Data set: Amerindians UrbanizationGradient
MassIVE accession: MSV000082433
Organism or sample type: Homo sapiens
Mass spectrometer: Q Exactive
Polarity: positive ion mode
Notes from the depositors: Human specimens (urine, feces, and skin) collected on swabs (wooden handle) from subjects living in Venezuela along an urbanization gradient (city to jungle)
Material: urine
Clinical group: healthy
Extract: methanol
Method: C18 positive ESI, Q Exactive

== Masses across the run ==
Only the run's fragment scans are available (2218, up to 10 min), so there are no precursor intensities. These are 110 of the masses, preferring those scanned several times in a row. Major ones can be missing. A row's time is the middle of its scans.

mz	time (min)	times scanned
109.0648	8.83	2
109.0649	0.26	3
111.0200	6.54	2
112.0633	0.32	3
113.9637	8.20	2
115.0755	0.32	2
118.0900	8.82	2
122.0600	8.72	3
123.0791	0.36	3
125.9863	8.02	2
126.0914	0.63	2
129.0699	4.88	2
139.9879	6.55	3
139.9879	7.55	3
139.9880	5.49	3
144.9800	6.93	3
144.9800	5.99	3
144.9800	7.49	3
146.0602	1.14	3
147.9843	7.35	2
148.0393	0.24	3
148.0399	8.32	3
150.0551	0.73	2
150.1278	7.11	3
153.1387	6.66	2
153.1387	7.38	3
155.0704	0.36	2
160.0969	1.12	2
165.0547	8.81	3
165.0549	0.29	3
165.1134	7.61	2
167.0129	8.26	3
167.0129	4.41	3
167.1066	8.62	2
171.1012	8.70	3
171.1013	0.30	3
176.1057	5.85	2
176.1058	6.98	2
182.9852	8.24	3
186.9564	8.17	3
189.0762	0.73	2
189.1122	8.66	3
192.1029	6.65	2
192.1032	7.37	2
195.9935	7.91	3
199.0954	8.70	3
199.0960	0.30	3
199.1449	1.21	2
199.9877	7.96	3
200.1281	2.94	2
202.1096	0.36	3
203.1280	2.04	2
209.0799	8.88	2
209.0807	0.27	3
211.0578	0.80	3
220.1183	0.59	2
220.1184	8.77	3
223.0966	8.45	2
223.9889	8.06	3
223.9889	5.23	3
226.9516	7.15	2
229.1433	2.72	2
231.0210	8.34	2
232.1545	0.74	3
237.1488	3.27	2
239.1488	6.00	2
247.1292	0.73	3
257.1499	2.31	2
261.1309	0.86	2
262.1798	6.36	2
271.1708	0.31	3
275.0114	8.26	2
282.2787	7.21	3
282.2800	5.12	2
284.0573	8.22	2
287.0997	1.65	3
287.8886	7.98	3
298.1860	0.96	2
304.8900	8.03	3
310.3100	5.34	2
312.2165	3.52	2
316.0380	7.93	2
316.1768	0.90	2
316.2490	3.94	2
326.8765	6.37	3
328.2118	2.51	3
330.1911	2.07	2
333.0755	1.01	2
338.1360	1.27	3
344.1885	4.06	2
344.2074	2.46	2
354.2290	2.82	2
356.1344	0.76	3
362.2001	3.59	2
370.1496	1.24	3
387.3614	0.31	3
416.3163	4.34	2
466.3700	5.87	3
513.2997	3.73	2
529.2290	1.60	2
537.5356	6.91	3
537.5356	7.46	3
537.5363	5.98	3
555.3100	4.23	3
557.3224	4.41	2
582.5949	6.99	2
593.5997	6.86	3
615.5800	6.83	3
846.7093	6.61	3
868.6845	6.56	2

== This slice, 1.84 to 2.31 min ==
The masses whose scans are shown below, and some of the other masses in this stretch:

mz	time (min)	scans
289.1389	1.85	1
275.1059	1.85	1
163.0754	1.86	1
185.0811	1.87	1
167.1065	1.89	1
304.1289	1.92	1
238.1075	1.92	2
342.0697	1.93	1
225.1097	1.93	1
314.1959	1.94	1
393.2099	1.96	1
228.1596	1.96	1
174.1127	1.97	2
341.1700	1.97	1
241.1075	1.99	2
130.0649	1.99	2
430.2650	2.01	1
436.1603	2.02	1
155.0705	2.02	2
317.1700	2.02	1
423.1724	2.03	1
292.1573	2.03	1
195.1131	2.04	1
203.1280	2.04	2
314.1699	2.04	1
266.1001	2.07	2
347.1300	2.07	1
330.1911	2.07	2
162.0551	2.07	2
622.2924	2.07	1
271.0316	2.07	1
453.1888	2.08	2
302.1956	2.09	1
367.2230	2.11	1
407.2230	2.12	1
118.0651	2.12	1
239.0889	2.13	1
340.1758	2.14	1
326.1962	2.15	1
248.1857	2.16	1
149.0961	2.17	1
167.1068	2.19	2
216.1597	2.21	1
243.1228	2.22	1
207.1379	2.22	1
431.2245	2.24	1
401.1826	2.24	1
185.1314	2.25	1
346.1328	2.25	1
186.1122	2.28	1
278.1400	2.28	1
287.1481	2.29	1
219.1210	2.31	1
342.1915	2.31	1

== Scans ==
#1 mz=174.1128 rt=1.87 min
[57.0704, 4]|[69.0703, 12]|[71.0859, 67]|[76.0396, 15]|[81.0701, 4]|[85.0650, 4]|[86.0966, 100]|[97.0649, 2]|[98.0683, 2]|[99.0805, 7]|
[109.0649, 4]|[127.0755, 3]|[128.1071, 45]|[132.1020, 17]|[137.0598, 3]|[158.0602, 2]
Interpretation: Ion C8H16NO3+, likely [M+H]+ of C8H15NO3; structure open. Confidence 0.97. Likely class: Carboxylic acids and derivatives.
Annotated peaks: 132.1020 C6H14NO2+ loss of C2H2O; 128.1071 C7H14NO+ loss of CH2O2; 109.0649 C7H9O+; 99.0805 C6H11O+ loss of C2H5NO2; 86.0966 C5H12N+ loss of C3H4O3; 76.0396 C2H6NO2+ loss of C6H10O; 71.0859 C5H11+ loss of C3H5NO3; 69.0703 C5H9+ loss of C3H7NO3
Chance of each structure for C8H15NO3 [M+H]+: N-acetyl-d-norleucine, CCCCC(NC(C)=O)C(=O)O, p=0.07; N-acetyl-l-leucine, CC(=O)NC(CC(C)C)C(=O)O, p=0.04; other, p=0.89

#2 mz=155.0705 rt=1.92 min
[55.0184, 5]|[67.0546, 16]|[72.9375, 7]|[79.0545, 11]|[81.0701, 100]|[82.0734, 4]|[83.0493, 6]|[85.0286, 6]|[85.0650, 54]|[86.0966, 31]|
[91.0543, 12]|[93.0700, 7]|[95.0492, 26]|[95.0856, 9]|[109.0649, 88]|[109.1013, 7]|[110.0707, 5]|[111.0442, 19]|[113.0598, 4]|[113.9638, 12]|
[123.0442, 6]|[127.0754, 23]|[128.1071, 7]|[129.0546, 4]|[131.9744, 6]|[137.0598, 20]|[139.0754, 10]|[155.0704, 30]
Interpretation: Neutral losses: CO to 127.0754, CH2O2 to 109.0649, C2H4O2 to 95.0492, C2H2O3 to 81.0701. By mass alone: 127.0754 C7H11O2+, 123.0442 C7H7O2+, 111.0442 C6H7O2+, 109.0649 C7H9O+, 95.0856 C7H11+, 95.0492 C6H7O+, 93.0700 C7H9+, 91.0543 C7H7+, 85.0650 C5H9O+, 85.0286 C4H5O2+, 83.0493 C5H7O+, 81.0701 C6H9+, 79.0545 C6H7+, 67.0546 C5H7+. Formula: undetermined. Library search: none.

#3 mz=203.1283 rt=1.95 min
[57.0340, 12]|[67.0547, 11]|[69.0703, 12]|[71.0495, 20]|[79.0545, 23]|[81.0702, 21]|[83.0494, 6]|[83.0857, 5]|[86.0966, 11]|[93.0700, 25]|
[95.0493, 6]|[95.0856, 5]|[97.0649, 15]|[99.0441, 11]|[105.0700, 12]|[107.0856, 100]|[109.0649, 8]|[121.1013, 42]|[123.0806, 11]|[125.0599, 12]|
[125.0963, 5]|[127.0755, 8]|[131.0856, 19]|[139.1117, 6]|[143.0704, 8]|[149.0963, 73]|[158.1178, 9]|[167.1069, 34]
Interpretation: Neutral losses: 2 H2O to 167.1069, 3 H2O to 149.0963. By mass alone: 158.1178 C8H16NO2+, 143.0704 C7H11O3+, 127.0755 C7H11O2+, 125.0963 C8H13O+, 99.0441 C5H7O2+, 97.0649 C6H9O+, 95.0856 C7H11+, 86.0966 C5H12N+, 83.0857 C6H11+, 83.0494 C5H7O+, 81.0702 C6H9+, 71.0495 C4H7O+, 69.0703 C5H9+, 67.0547 C5H7+, 57.0340 C3H5O+. Formula: undetermined. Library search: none.

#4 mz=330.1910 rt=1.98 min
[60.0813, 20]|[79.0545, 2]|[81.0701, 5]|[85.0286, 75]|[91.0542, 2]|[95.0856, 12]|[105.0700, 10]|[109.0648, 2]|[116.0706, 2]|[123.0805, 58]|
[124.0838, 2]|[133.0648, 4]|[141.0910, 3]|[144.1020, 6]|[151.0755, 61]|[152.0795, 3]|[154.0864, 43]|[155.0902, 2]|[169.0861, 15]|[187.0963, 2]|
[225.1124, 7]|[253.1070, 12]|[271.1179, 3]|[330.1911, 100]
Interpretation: Level 3: CAR 9:2;O2 | C16H27NO6 | [M+H]+. The places of the oxygens and of any double bond are not determined.
Annotated peaks: 330.1911 C16H28NO6+ precursor; 253.1070 C13H17O5+; 225.1124 C12H17O4+ loss of C4H11NO2; 169.0861 C9H13O3+ loss of C7H15NO3; 154.0864 C8H12NO2+ loss of C8H16O4; 151.0755 C9H11O2+ loss of C7H17NO4; 144.1020 C7H14NO2+ loss of C9H14O4; 141.0910 C8H13O2+ loss of C8H15NO4; 133.0648 C9H9O+; 123.0805 C8H11O+; 105.0700 C8H9+; 95.0856 C7H11+; 85.0286 C4H5O2+; 81.0701 C6H9+; 60.0813 C3H10N+

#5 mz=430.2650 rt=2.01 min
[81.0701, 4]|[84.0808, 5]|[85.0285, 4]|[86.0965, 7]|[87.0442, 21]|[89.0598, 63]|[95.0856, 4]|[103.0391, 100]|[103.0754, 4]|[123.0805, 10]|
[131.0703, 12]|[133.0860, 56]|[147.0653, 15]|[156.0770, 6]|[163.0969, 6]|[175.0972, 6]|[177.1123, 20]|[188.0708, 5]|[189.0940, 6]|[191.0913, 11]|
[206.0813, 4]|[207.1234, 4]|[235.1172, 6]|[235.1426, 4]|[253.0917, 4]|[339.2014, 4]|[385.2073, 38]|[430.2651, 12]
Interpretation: Ion C18H40NO10+, likely [M+NH4]+ of C18H36O10; structure open. Confidence 0.92.
Annotated peaks: 430.2651 C18H40NO10+ precursor; 385.2073 C16H33O10+ loss of C2H7N; 339.2014 C15H31O8+ loss of C3H9NO2; 235.1172 C10H19O6+; 207.1234 C9H19O5+; 206.0813 C11H12NO3+; 191.0913 C8H15O5+; 188.0708 C11H10NO2+; 177.1123 C8H17O4+; 175.0972 C8H15O4+; 163.0969 C7H15O4+; 147.0653 C6H11O4+; 133.0860 C6H13O3+; 131.0703 C6H11O3+; 123.0805 C8H11O+; 103.0391 C4H7O3+; 95.0856 C7H11+; 89.0598 C4H9O2+; 87.0442 C4H7O2+; 85.0285 C4H5O2+; 81.0701 C6H9+
Chance of each structure for C18H36O10 [M+NH4]+: CCOC(=O)COCCOCCOCCOCCOCCOCCOCCO, p=0.35; COC(=O)CCOCCOCCOCCOCCOCCOCCOCCO, p=0.13; other, p=0.52

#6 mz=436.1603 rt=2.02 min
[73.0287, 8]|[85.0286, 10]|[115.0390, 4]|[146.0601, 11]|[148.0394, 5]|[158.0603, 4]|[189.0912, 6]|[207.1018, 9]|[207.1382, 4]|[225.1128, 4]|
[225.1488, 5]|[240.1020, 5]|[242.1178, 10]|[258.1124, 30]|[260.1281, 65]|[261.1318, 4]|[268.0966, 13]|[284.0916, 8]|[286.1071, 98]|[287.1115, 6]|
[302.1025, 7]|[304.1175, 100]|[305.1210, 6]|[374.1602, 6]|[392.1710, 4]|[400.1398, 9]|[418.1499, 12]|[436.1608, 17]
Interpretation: The ion is C21H26NO9+. Confidence 0.94.
Annotated peaks: 436.1608 C21H26NO9+ precursor; 418.1499 C21H24NO8+ loss of H2O; 400.1398 C21H22NO7+ loss of 2 H2O; 374.1602 C20H24NO6+ loss of CH2O3; 304.1175 C16H18NO5+ loss of C5H8O4; 302.1025 C16H16NO5+ loss of C5H10O4; 286.1071 C16H16NO4+ loss of C5H10O5; 284.0916 C16H14NO4+ loss of C5H12O5; 268.0966 C16H14NO3+ loss of C5H12O6; 260.1281 C15H18NO3+ loss of C6H8O6; 258.1124 C15H16NO3+ loss of C6H10O6; 242.1178 C15H16NO2+ loss of C6H10O7; 240.1020 C15H14NO2+ loss of C6H12O7; 225.1488 C13H21O3+; 225.1128 C12H17O4+; 207.1382 C13H19O2+; 207.1018 C12H15O3+; 189.0912 C12H13O2+; 148.0394 C8H6NO2+; 146.0601 C9H8NO+; 115.0390 C5H7O3+; 85.0286 C4H5O2+; 73.0287 C3H5O2+

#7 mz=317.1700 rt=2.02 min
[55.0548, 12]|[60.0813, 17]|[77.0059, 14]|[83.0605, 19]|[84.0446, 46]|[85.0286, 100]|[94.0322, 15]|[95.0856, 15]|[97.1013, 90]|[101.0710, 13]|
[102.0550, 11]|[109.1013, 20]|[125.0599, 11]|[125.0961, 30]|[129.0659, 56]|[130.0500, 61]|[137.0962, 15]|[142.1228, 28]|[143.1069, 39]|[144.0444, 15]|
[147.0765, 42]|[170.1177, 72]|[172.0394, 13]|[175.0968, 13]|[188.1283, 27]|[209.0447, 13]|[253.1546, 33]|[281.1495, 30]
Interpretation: Ion C14H25N2O6+, likely [M+H]+ of C14H24N2O6; structure open. Confidence 0.99. Likely class: Carboxylic acids and derivatives.
Annotated peaks: 281.1495 C14H21N2O4+ loss of 2 H2O; 253.1546 C13H21N2O3+ loss of CH2O2 + H2O; 188.1283 C9H18NO3+ loss of C5H7NO3; 175.0968 C8H15O4+ loss of C6H10N2O2; 172.0394 C10H6NO2+; 170.1177 C9H16NO2+ loss of C5H9NO4; 147.0765 C5H11N2O3+ loss of C9H14O3; 144.0444 C9H6NO+; 143.1069 C8H15O2+ loss of C6H10N2O4; 142.1228 C8H16NO+ loss of C6H9NO5; 137.0962 C9H13O+ loss of C5H12N2O5; 130.0500 C5H8NO3+ loss of C9H17NO3; 129.0659 C5H9N2O2+ loss of C9H16O4; 125.0961 C8H13O+ loss of C6H12N2O5; 125.0599 C7H9O2+ loss of C7H16N2O4; 109.1013 C8H13+; 102.0550 C4H8NO2+; 101.0710 C4H9N2O+; 97.1013 C7H13+; 95.0856 C7H11+; 85.0286 C4H5O2+; 84.0446 C4H6NO+; 83.0605 C4H7N2+; 60.0813 C3H10N+; 55.0548 C4H7+

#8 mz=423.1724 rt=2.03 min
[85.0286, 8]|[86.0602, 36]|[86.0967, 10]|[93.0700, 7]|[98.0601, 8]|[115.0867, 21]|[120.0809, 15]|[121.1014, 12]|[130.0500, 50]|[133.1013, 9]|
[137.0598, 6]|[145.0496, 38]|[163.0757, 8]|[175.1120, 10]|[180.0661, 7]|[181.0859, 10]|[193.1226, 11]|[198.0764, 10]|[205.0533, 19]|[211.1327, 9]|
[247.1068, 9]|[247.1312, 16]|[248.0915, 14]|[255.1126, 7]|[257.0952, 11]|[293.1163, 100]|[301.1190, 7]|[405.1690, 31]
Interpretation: By mass alone: 133.1013 C10H13+, 130.0500 C5H8NO3+, 121.1014 C9H13+, 120.0809 C8H10N+, 115.0867 C5H11N2O+, 98.0601 C5H8NO+, 93.0700 C7H9+, 86.0967 C5H12N+, 86.0602 C4H8NO+, 85.0286 C4H5O2+. Formula: undetermined. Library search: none.

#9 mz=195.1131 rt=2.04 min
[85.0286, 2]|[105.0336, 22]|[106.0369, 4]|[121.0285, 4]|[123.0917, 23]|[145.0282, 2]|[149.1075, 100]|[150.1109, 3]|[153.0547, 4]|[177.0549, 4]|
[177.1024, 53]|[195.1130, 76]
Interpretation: The ion is C10H15N2O2+. Confidence 0.99.
Annotated peaks: 195.1130 C10H15N2O2+ precursor; 177.1024 C10H13N2O+ loss of H2O; 149.1075 C9H13N2+ loss of CH2O2; 123.0917 C7H11N2+ loss of C3H4O2; 121.0285 C7H5O2+ loss of C3H10N2; 105.0336 C7H5O+ loss of C3H10N2O
Chance of each structure for C10H14N2O2 [M+H]+: 3-ethyl-4-(1H-imidazol-5-ylmethyl)oxolan-2-one, CCC1C(=O)OCC1Cc1cnc[nH]1, p=0.11; Laccarin, CC(O)=C1C(O)=NC2C1=NCCC2C, p=0.07; 3-(4,5,6,7-tetrahydro-1H-benzimidazol-2-yl)propanoic acid, O=C(O)CCc1nc2c([nH]1)CCCC2, p=0.04; other, p=0.78

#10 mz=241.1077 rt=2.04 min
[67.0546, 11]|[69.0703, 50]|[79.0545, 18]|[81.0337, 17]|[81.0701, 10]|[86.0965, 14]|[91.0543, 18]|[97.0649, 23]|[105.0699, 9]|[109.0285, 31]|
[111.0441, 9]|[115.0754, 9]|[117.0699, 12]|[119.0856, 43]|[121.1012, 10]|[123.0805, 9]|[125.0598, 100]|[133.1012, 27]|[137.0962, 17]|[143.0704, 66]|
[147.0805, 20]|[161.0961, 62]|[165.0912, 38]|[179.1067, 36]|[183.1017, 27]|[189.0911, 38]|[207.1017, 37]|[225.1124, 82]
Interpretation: Neutral losses: C6H10O5 to 79.0545. By mass alone: 143.0704 C7H11O3+, 137.0962 C9H13O+, 133.1012 C10H13+, 125.0598 C7H9O2+, 121.1012 C9H13+, 119.0856 C9H11+, 117.0699 C9H9+, 115.0754 C6H11O2+, 111.0441 C6H7O2+, 109.0285 C6H5O2+, 105.0699 C8H9+, 97.0649 C6H9O+, 91.0543 C7H7+, 86.0965 C5H12N+, 81.0701 C6H9+, 81.0337 C5H5O+, 79.0545 C6H7+, 69.0703 C5H9+, 67.0546 C5H7+. Often a marker: 91.0543 (benzyl or tropylium); isomers are possible. Formula: undetermined. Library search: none.

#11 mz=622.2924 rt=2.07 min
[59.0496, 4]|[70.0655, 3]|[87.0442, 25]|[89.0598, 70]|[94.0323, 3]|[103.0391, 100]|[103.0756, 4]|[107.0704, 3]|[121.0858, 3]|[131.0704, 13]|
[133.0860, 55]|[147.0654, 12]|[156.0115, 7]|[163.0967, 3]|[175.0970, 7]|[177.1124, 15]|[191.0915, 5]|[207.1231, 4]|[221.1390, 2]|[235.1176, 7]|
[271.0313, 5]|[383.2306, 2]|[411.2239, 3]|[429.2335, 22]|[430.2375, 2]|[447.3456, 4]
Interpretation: Ion C24H48NO17+, likely [M+NH4]+ of C24H44O17; structure open. Confidence 0.97. Likely class: Organooxygen compounds.
Annotated peaks: 429.2335 C18H37O11+ loss of C6H11NO6; 235.1176 C10H19O6+; 191.0915 C8H15O5+; 177.1124 C8H17O4+; 175.0970 C8H15O4+; 147.0654 C6H11O4+; 133.0860 C6H13O3+; 131.0704 C6H11O3+; 103.0391 C4H7O3+; 89.0598 C4H9O2+; 87.0442 C4H7O2+; 59.0496 C3H7O+
Chance of each structure for C24H44O17 [M+NH4]+: O=C(COCCOCCOCCOCCOCCOCCOCCOCCO)OC1OC(C(=O)O)C(O)C(O)C1O (in silico), p=0.14; other, p=0.86

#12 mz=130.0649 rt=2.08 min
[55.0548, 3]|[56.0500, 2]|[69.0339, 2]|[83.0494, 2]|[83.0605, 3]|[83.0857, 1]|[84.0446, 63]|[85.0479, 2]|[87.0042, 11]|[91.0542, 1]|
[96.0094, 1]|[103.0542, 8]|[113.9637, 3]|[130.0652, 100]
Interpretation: The ion is C9H8N+. Another ion of the same compound would help confirm this.

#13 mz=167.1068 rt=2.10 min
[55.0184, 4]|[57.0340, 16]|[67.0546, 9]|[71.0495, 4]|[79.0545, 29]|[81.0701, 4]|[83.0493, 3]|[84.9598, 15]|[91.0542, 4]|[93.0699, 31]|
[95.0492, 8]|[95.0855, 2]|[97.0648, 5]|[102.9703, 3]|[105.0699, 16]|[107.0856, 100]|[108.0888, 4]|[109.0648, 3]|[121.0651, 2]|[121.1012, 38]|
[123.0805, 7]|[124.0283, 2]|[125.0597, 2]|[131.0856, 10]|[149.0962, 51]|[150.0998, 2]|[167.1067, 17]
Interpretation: The ion is C10H15O2+. Confidence 1.00.
Annotated peaks: 167.1067 C10H15O2+ precursor; 149.0962 C10H13O+ loss of H2O; 131.0856 C10H11+ loss of 2 H2O; 123.0805 C8H11O+ loss of C2H4O; 121.1012 C9H13+ loss of CH2O2; 107.0856 C8H11+ loss of C2H4O2; 105.0699 C8H9+ loss of C2H6O2; 97.0648 C6H9O+ loss of C4H6O; 95.0492 C6H7O+ loss of C4H8O; 93.0699 C7H9+ loss of C3H6O2; 81.0701 C6H9+ loss of C4H6O2; 79.0545 C6H7+ loss of C4H8O2; 67.0546 C5H7+ loss of C5H8O2; 57.0340 C3H5O+ loss of C7H10O; 55.0184 C3H3O+ loss of C7H12O

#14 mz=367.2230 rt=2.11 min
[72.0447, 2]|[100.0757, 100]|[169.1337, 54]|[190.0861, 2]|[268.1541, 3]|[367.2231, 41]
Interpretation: Tentative composition C19H31N2O5+. Another ion of the same compound would help confirm this. Confidence 0.62.
Annotated peaks: 367.2231 C19H31N2O5+ precursor; 169.1337 C9H17N2O+ loss of C10H14O4; 100.0757 C5H10NO+

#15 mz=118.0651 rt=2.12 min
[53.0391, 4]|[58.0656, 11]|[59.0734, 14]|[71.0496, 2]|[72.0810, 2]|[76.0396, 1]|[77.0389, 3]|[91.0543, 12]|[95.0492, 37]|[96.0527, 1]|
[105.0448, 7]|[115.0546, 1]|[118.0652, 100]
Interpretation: The ion is C8H8N+. Possibly formed in the source.

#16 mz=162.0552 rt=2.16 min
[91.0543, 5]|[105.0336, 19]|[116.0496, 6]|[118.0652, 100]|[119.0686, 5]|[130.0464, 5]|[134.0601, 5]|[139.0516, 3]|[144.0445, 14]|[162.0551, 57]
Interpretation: Indole-3-carboxylic acid, C9H7NO2, [M+H]+, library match (level 2). SMILES O=C(O)c1c[nH]c2ccccc12. Belongs to Organoheterocyclic compounds / Indoles and derivatives.
Annotated peaks: 162.0551 C9H8NO2+ precursor; 144.0445 C9H6NO+ loss of H2O; 134.0601 C8H8NO+ loss of CO; 118.0652 C8H8N+ loss of CO2; 116.0496 C8H6N+ loss of CH2O2; 91.0543 C7H7+ loss of C2HNO2

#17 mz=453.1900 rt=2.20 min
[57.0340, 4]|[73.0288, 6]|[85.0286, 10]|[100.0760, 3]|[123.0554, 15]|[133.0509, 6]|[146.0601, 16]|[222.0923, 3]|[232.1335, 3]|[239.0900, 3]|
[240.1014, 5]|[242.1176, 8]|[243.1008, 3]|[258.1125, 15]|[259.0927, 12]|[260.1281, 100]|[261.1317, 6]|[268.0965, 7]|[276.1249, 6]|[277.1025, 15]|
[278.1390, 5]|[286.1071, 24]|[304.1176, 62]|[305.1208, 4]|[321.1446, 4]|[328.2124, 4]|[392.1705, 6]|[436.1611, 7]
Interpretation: By mass alone: 123.0554 C6H7N2O+, 85.0286 C4H5O2+, 73.0288 C3H5O2+. Formula: undetermined. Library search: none.

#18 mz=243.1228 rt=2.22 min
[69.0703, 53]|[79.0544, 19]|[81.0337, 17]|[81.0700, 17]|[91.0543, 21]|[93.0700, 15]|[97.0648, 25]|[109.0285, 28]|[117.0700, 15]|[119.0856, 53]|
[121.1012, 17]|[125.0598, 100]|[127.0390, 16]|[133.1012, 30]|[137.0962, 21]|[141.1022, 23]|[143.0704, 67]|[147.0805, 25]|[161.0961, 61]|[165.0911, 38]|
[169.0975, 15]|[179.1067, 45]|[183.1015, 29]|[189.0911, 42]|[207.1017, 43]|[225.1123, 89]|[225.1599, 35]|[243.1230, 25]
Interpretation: The ion is C12H19O5+. Confidence 1.00.
Annotated peaks: 243.1230 C12H19O5+ precursor; 225.1123 C12H17O4+ loss of H2O; 207.1017 C12H15O3+ loss of 2 H2O; 189.0911 C12H13O2+ loss of 3 H2O; 183.1015 C10H15O3+ loss of C2H4O2; 179.1067 C11H15O2+ loss of CH2O2 + H2O; 165.0911 C10H13O2+ loss of C2H6O3; 161.0961 C11H13O+; 147.0805 C10H11O+; 143.0704 C7H11O3+ loss of C5H8O2; 137.0962 C9H13O+ loss of C3H6O4; 133.1012 C10H13+ loss of C2H6O5; 127.0390 C6H7O3+ loss of C6H12O2; 125.0598 C7H9O2+ loss of C5H10O3; 121.1012 C9H13+ loss of C3H6O5; 119.0856 C9H11+ loss of C3H8O5; 117.0700 C9H9+; 109.0285 C6H5O2+ loss of C6H14O3; 97.0648 C6H9O+ loss of C6H10O4; 93.0700 C7H9+ loss of C5H10O5; 91.0543 C7H7+ loss of C5H12O5; 81.0700 C6H9+ loss of C6H10O5; 81.0337 C5H5O+ loss of C7H14O4; 79.0544 C6H7+ loss of C6H12O5; 69.0703 C5H9+ loss of C7H10O5

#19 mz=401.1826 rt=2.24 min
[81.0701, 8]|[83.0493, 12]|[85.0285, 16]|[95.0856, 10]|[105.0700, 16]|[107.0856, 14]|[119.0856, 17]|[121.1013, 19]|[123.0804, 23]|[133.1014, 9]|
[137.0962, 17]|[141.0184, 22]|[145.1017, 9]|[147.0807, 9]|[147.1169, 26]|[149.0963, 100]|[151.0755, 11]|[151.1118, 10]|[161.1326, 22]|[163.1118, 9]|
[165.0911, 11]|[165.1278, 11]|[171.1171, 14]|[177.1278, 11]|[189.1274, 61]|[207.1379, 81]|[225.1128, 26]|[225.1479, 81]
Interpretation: Ion C19H29O9+, likely [M+H]+ of C19H28O9; structure open. Confidence 0.95.
Annotated peaks: 225.1479 C13H21O3+ loss of C6H8O6; 225.1128 C12H17O4+ loss of C7H12O5; 207.1379 C13H19O2+ loss of C6H10O7; 189.1274 C13H17O+; 177.1278 C12H17O+; 171.1171 C13H15+; 165.1278 C11H17O+; 165.0911 C10H13O2+; 163.1118 C11H15O+; 161.1326 C12H17+; 151.1118 C10H15O+; 151.0755 C9H11O2+; 149.0963 C10H13O+; 147.1169 C11H15+; 147.0807 C10H11O+; 145.1017 C11H13+; 141.0184 C6H5O4+; 137.0962 C9H13O+; 133.1014 C10H13+; 123.0804 C8H11O+; 121.1013 C9H13+; 119.0856 C9H11+; 107.0856 C8H11+; 105.0700 C8H9+; 95.0856 C7H11+; 85.0285 C4H5O2+; 83.0493 C5H7O+; 81.0701 C6H9+

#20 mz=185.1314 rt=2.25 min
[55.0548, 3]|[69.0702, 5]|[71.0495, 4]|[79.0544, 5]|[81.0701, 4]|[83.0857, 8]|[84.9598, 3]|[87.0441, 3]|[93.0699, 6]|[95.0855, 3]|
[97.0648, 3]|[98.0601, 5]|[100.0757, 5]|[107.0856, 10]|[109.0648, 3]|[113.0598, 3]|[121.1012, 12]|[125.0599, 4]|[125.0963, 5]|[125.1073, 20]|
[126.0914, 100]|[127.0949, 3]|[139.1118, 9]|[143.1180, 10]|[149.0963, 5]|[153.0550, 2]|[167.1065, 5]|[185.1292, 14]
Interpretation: Ion C9H17N2O2+, likely [M+H]+ of C9H16N2O2; structure open. Confidence 0.89.
Annotated peaks: 185.1292 C9H17N2O2+ precursor; 143.1180 C7H15N2O+ loss of C2H2O; 126.0914 C7H12NO+ loss of C2H5NO; 125.1073 C7H13N2+ loss of C2H4O2; 125.0963 C8H13O+ loss of CH4N2O; 107.0856 C8H11+ loss of CH6N2O2; 100.0757 C5H10NO+ loss of C4H7NO; 98.0601 C5H8NO+ loss of C4H9NO; 93.0699 C7H9+ loss of C2H8N2O2; 83.0857 C6H11+ loss of C3H6N2O2; 81.0701 C6H9+ loss of C3H8N2O2; 79.0544 C6H7+ loss of C3H10N2O2; 71.0495 C4H7O+ loss of C5H10N2O; 69.0702 C5H9+ loss of C4H8N2O2

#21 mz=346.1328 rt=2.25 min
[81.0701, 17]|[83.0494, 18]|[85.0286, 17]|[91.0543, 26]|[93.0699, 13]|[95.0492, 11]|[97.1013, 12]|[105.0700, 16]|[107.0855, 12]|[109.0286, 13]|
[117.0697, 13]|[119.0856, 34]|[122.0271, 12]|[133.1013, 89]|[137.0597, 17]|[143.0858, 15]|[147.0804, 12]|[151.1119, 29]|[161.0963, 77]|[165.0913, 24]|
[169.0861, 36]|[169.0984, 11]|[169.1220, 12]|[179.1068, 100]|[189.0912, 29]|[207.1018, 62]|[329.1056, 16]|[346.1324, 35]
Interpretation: The ion is C15H24NO6S+. Confidence 0.99.
Annotated peaks: 346.1324 C15H24NO6S+ precursor; 329.1056 C15H21O6S+ loss of NH3; 207.1018 C12H15O3+ loss of C3H9NO3S; 189.0912 C12H13O2+; 179.1068 C11H15O2+ loss of C4H9NO4S; 169.1220 C10H17O2+ loss of C5H7NO4S; 169.0861 C9H13O3+ loss of C6H11NO3S; 165.0913 C10H13O2+ loss of C5H11NO4S; 161.0963 C11H13O+ loss of C4H11NO5S; 151.1119 C10H15O+ loss of C5H9NO5S; 147.0804 C10H11O+ loss of C5H13NO5S; 143.0858 C11H11+; 137.0597 C8H9O2+; 133.1013 C10H13+; 122.0271 C3H8NO2S+; 119.0856 C9H11+; 117.0697 C9H9+; 109.0286 C6H5O2+; 107.0855 C8H11+; 105.0700 C8H9+; 97.1013 C7H13+; 95.0492 C6H7O+; 93.0699 C7H9+; 91.0543 C7H7+; 85.0286 C4H5O2+; 83.0494 C5H7O+; 81.0701 C6H9+

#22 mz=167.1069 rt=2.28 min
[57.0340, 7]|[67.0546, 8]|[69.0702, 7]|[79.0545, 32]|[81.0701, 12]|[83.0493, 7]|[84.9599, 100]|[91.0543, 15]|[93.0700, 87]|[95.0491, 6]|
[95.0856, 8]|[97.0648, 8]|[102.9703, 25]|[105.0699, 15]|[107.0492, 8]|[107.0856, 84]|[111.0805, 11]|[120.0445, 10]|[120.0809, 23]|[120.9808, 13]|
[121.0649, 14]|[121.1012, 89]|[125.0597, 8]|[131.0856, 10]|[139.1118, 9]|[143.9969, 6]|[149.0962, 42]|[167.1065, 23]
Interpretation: Neutral losses: H2O to 149.0962, CH2O2 to 121.1012, C2H6O to 121.0649, C2H4O2 to 107.0856. By mass alone: 149.0962 C10H13O+, 139.1118 C9H15O+, 121.1012 C9H13+, 121.0649 C8H9O+, 120.0809 C8H10N+, 111.0805 C7H11O+, 107.0856 C8H11+, 107.0492 C7H7O+, 105.0699 C8H9+, 97.0648 C6H9O+, 95.0856 C7H11+, 93.0700 C7H9+, 91.0543 C7H7+, 83.0493 C5H7O+, 81.0701 C6H9+, 79.0545 C6H7+, 69.0702 C5H9+, 67.0546 C5H7+, 57.0340 C3H5O+. Often a marker: 120.0809 (phenylalanine immonium); isomers are possible. Formula: undetermined. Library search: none.

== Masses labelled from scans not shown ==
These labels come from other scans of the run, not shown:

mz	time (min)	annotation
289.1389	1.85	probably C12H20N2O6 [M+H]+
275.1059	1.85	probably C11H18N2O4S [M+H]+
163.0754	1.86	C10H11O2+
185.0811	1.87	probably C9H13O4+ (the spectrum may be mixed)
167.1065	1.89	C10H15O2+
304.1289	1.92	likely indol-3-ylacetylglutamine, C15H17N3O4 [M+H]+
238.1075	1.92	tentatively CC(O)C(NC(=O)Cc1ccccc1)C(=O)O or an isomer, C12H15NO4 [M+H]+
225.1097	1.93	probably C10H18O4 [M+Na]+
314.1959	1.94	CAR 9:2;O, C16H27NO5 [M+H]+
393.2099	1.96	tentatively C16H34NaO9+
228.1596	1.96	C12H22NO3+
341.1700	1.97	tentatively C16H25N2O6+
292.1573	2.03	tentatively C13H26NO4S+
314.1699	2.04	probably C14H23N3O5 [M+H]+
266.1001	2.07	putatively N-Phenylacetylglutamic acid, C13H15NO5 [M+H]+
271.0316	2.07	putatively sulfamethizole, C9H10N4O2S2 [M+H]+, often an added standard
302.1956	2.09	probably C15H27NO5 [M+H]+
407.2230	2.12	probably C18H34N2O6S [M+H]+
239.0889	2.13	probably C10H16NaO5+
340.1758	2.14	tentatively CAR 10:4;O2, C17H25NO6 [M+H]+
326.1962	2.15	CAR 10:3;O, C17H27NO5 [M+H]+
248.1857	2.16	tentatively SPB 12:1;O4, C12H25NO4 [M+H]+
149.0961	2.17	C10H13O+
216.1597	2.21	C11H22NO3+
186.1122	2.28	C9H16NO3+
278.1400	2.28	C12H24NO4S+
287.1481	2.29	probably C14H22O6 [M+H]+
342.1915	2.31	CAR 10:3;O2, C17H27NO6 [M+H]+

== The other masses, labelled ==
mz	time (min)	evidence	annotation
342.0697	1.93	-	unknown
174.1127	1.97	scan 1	probably C8H15NO3 [M+H]+
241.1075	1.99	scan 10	unknown
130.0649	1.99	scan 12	probably C9H8N+
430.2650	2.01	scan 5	probably C18H36O10 [M+NH4]+
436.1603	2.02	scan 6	C21H26NO9+
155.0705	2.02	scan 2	unknown
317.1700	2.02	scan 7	probably C14H24N2O6 [M+H]+
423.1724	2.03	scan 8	unknown
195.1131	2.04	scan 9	C10H15N2O2+
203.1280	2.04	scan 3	unknown
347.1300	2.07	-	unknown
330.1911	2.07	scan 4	CAR 9:2;O2, C16H27NO6 [M+H]+
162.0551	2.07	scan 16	putatively Indole-3-carboxylic acid, C9H7NO2 [M+H]+
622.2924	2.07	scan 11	probably C24H44O17 [M+NH4]+
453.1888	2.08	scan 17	unknown
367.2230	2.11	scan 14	tentatively C19H31N2O5+
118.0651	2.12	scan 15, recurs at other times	probably C8H8N+ (perhaps background, or a peak's tail)
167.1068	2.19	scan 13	C10H15O2+
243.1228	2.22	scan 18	C12H19O5+
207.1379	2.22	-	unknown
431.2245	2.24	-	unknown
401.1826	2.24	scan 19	probably C19H28O9 [M+H]+
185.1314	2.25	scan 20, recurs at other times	probably C9H16N2O2 [M+H]+ (perhaps background, or a peak's tail)
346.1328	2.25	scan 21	C15H24NO6S+
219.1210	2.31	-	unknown